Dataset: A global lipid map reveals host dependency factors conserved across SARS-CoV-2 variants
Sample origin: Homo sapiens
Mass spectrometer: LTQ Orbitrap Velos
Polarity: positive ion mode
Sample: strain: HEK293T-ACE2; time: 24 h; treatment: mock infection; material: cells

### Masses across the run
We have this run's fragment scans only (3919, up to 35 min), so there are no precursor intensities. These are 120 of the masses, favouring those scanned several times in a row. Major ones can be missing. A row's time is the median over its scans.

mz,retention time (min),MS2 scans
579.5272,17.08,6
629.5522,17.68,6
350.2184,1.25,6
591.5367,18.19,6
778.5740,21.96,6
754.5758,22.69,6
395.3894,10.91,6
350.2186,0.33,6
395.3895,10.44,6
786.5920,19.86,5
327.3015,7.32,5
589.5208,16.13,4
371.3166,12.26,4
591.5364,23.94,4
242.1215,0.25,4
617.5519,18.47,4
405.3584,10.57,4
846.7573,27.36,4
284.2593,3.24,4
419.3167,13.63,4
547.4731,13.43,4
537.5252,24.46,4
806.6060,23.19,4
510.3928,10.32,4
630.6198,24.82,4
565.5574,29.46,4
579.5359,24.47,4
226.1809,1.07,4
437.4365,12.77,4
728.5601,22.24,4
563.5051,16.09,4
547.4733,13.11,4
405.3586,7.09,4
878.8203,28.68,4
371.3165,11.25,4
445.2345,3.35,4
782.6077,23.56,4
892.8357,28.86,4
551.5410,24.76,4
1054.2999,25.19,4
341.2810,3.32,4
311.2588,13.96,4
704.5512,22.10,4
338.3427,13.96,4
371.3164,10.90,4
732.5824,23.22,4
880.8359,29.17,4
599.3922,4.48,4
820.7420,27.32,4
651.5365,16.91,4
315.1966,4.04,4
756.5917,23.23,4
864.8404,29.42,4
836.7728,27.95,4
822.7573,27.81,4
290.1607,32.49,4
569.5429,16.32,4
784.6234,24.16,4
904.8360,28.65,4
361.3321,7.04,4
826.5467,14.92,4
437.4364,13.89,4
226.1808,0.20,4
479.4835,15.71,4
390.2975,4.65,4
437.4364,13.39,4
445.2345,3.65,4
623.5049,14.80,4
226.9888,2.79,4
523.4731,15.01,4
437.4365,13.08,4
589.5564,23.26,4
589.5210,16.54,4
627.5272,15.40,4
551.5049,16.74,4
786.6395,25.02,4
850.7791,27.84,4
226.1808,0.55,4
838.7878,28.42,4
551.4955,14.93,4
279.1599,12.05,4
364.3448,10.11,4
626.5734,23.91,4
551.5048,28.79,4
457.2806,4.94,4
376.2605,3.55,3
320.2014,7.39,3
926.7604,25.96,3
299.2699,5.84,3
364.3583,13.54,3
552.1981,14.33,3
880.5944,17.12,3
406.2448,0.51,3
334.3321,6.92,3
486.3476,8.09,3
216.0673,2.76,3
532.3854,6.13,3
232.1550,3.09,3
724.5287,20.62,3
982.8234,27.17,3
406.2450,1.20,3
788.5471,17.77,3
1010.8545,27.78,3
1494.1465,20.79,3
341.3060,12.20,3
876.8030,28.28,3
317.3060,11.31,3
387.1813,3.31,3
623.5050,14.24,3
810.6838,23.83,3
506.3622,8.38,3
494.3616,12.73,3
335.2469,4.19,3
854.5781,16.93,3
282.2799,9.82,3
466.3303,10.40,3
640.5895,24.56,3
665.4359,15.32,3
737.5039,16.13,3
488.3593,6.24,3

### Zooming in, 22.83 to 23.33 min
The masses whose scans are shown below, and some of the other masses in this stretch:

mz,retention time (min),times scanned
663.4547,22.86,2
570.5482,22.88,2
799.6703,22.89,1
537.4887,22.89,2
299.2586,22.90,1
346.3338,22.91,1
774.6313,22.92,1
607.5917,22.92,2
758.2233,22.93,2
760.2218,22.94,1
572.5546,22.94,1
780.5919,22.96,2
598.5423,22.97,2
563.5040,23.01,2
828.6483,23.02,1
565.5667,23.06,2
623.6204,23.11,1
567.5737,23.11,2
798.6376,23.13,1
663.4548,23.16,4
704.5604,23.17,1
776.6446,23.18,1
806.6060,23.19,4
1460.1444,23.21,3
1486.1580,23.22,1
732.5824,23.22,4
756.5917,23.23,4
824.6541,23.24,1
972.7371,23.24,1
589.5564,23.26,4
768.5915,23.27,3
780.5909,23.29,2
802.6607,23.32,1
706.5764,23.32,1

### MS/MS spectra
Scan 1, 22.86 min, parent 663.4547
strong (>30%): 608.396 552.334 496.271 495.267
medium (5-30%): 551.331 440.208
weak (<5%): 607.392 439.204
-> Likely Tris(2,4-di-tert-butylphenyl)phosphate, CC(C)(C)c1ccc(OP(=O)(Oc2ccc(C(C)(C)C)cc2C(C)(C)C)Oc2ccc(C(C)(C)C)cc2C(C)(C)C)c(C(C)(C)C)c1 (C42H63O4P, [M+H]+).

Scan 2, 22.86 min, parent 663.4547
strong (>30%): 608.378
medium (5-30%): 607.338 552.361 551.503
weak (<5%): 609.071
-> Ion formula C42H64O4P+; adduct and structure open. This scan alone may not settle the call. Much of the strong signal is not assigned to this ion.

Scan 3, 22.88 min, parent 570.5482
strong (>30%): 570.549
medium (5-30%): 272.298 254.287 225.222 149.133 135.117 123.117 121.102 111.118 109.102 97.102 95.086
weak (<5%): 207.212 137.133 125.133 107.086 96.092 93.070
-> Best ion formula, uncertain: C35H72NO4+. This scan alone may not settle the call.
Annotated peaks: 93.070 C7H9+ | 95.086 C7H11+ | 97.102 C7H13+ | 107.086 C8H11+ | 109.102 C8H13+ | 111.118 C8H15+ | 121.102 C9H13+ | 123.117 C9H15+ | 125.133 C9H17+ | 135.117 C10H15+ | 137.133 C10H17+ | 149.133 C11H17+ | 207.212 C15H27+ | 225.222 C15H29O+ | 570.549 precursor

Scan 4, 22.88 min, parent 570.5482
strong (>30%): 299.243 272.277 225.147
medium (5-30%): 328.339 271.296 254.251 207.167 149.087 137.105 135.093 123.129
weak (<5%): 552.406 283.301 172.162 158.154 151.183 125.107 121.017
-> Best ion formula, uncertain: C35H72NO4+. This scan alone may not settle the call. Much of the strong signal is not assigned to this ion.

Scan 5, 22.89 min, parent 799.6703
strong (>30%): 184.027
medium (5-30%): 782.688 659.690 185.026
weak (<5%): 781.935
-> Best ion formula, uncertain: C46H92N2O6P+. This scan alone may not settle the call.

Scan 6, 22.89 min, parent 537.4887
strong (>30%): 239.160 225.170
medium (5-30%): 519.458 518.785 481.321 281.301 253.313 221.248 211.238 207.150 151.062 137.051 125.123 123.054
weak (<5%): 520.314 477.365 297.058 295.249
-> Ion formula C34H65O4+; adduct and structure open. This scan alone may not settle the call. Much of the strong signal is not assigned to this ion.

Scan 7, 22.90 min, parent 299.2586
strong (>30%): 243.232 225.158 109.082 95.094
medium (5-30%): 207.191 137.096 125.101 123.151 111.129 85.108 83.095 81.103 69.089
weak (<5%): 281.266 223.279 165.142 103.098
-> C18H35O3+; most likely C18H34O3 as [M+H]+. No structure assigned. Much of the strong signal is not assigned to this ion.

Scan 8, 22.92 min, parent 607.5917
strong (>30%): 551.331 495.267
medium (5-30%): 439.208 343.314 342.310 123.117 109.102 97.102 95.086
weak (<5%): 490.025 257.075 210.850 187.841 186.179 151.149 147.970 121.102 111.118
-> By mass alone: 123.117 C9H15+, 109.102 C8H13+, 97.102 C7H13+, 95.086 C7H11+.

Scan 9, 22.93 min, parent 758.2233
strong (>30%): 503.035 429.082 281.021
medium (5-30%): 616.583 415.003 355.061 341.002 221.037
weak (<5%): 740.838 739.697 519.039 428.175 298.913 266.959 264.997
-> Likely siloxane background ion. This scan alone may not settle the call.

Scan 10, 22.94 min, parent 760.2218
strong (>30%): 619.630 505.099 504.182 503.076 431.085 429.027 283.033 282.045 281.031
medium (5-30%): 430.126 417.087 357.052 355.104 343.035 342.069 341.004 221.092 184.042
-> Likely siloxane background ion. This scan alone may not settle the call.

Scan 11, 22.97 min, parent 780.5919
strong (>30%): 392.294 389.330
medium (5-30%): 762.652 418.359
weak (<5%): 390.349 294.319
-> Best ion formula, uncertain: C45H83NO7P+.
Annotated peaks: 389.330 C25H43NO2+• | 392.294 C20H43NO4P+

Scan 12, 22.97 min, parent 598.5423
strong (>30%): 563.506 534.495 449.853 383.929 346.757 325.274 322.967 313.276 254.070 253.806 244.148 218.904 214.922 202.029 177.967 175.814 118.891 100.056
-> Ion formula C36H72NO5+; adduct and structure open.

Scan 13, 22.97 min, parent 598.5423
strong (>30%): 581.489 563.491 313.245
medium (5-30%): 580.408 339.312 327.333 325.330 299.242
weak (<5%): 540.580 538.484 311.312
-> Best ion formula, uncertain: C36H72NO5+. Much of the strong signal is not assigned to this ion.

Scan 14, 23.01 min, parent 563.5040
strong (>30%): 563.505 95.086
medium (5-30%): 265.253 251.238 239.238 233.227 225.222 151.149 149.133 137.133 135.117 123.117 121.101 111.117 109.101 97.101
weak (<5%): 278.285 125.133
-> Best ion formula, uncertain: C36H67O4+.
Annotated peaks: 95.086 C7H11+ | 97.101 C7H13+ | 109.101 C8H13+ | 111.117 C8H15+ | 121.101 C9H13+ | 123.117 C9H15+ | 125.133 C9H17+ | 135.117 C10H15+ | 137.133 C10H17+ | 149.133 C11H17+ | 151.149 C11H19+ | 225.222 C15H29O+ | 233.227 C17H29+ | 239.238 C16H31O+ | 251.238 C17H31O+ | 265.253 C18H33O+ | 563.505 precursor

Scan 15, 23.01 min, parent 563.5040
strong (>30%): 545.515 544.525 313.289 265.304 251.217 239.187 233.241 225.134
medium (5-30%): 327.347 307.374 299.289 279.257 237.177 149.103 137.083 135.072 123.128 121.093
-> Ion formula C36H67O4+; adduct and structure open. This scan alone may not settle the call. Much of the strong signal is not assigned to this ion.

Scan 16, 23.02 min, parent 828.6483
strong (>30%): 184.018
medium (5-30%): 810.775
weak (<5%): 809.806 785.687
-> Best ion formula, uncertain: C47H91NO8P+. This scan alone may not settle the call. Much of the strong signal is not assigned to this ion.

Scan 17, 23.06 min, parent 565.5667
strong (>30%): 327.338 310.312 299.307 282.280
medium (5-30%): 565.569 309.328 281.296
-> [M+H]+ of C36H72N2O2; probably N-[2-(hexadecanoylamino)ethyl]octadecanamide, CCCCCCCCCCCCCCCCCC(=O)NCCNC(=O)CCCCCCCCCCCCCCC or a near isomer. Likely class: Fatty Acyls.
Annotated peaks: 281.296 C18H37N2+ | 282.280 C18H36NO+ | 299.307 C18H39N2O+ | 309.328 C20H41N2+ | 310.312 C20H40NO+ | 327.338 C20H43N2O+ | 565.569 precursor

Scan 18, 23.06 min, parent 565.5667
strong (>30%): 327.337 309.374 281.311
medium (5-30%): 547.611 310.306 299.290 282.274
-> Ion formula C36H73N2O2+; adduct and structure open. This scan alone may not settle the call. Much of the strong signal is not assigned to this ion.

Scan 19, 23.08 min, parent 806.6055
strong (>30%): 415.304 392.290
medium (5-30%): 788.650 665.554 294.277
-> Best ion formula, uncertain: C47H85NO7P+. This scan alone may not settle the call.

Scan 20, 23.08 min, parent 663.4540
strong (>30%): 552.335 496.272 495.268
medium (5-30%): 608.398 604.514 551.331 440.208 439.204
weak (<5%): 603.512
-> Likely Tris(2,4-di-tert-butylphenyl)phosphate, CC(C)(C)c1ccc(OP(=O)(Oc2ccc(C(C)(C)C)cc2C(C)(C)C)Oc2ccc(C(C)(C)C)cc2C(C)(C)C)c(C(C)(C)C)c1 (C42H63O4P, [M+H]+).

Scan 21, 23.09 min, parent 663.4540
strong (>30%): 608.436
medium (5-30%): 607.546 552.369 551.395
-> Likely Tris(2,4-di-tert-butylphenyl)phosphate, CC(C)(C)c1ccc(OP(=O)(Oc2ccc(C(C)(C)C)cc2C(C)(C)C)Oc2ccc(C(C)(C)C)cc2C(C)(C)C)c(C(C)(C)C)c1 (C42H63O4P, [M+H]+). Likely class: Organic phosphoric acids and derivatives. This scan alone may not settle the call.
Possible structures for C42H63O4P [M+H]+ (probability): Tris(2,4-di-tert-butylphenyl)phosphate, CC(C)(C)c1ccc(OP(=O)(Oc2ccc(C(C)(C)C)cc2C(C)(C)C)Oc2ccc(C(C)(C)C)cc2C(C)(C)C)c(C(C)(C)C)c1 (0.77) | none of these (0.23)
Annotated peaks: 608.436 C39H61O3P+•

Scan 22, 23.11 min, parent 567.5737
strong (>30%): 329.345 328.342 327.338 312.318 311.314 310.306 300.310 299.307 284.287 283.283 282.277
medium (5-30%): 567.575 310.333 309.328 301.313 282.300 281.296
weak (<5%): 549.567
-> Ion formula C36H73N2O2+; adduct and structure open. The selected precursor is its M+2 isotope peak.

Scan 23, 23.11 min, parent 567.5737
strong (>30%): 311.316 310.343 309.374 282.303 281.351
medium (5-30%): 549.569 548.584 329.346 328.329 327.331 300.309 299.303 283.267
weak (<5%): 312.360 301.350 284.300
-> Best ion formula, uncertain: C36H73N2O2+. The selected precursor is its M+2 isotope peak.

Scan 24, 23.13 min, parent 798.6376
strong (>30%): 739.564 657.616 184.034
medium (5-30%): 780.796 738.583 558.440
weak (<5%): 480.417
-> Best ion formula, uncertain: C46H89NO7P+. This scan alone may not settle the call. Much of the strong signal is not assigned to this ion.

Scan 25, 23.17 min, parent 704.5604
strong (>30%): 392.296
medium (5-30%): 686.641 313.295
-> Best ion formula, uncertain: C39H79NO7P+. This scan alone may not settle the call.

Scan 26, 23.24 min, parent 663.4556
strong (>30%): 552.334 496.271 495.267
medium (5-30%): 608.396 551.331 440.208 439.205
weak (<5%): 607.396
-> Likely Tris(2,4-di-tert-butylphenyl)phosphate, CC(C)(C)c1ccc(OP(=O)(Oc2ccc(C(C)(C)C)cc2C(C)(C)C)Oc2ccc(C(C)(C)C)cc2C(C)(C)C)c(C(C)(C)C)c1 (C42H63O4P, [M+H]+).

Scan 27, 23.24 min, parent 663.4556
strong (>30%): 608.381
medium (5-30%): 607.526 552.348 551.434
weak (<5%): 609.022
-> Ion formula C42H64O4P+; adduct and structure open. This scan alone may not settle the call. Much of the strong signal is not assigned to this ion.

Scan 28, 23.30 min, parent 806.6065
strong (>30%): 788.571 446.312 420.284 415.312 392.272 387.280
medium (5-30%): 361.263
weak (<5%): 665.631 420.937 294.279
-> Best ion formula, uncertain: C47H85NO7P+. This scan alone may not settle the call.
Annotated peaks: 361.263 C22H35NO3+• | 387.280 C24H37NO3+• | 788.571 C47H81O7P+•

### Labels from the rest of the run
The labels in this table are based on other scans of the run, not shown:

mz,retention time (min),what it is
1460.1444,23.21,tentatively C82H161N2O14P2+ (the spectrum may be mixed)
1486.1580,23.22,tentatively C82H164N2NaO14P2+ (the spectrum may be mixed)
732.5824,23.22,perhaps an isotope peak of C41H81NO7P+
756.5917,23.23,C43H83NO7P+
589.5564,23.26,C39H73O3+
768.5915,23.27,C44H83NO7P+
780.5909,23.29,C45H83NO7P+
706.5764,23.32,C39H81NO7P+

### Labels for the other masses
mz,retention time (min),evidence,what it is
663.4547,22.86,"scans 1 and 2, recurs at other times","likely Tris(2,4-di-tert-butylphenyl)phosphate, C42H63O4P [M+H]+, usually a lab contaminant (perhaps background, or a peak's tail)"
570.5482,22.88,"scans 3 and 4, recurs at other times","tentatively C35H72NO4+ (perhaps background, or a peak's tail)"
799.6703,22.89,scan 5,tentatively C46H92N2O6P+
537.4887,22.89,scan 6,probably C34H65O4+ (the spectrum may be mixed)
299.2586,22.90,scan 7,probably C18H34O3 [M+H]+ (the spectrum may be mixed)
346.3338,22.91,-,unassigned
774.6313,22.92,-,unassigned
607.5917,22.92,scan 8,unassigned
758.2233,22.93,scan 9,probably a siloxane background ion
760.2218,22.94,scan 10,probably a siloxane background ion
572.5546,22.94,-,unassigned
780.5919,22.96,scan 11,tentatively C45H83NO7P+
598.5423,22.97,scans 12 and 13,probably C36H72NO5+
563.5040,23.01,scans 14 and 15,tentatively C36H67O4+
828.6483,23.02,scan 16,tentatively C47H91NO8P+ (the spectrum may be mixed)
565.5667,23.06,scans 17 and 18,"likely N-[2-(hexadecanoylamino)ethyl]octadecanamide or an isomer, C36H72N2O2 [M+H]+, usually a lab contaminant"
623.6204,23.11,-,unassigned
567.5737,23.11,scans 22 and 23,perhaps an isotope peak of C36H73N2O2+
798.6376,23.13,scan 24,tentatively C46H89NO7P+ (the spectrum may be mixed)
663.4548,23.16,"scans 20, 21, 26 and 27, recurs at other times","likely Tris(2,4-di-tert-butylphenyl)phosphate, C42H63O4P [M+H]+, usually a lab contaminant (perhaps background, or a peak's tail)"
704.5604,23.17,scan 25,tentatively C39H79NO7P+
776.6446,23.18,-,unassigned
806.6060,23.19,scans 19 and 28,tentatively C47H85NO7P+
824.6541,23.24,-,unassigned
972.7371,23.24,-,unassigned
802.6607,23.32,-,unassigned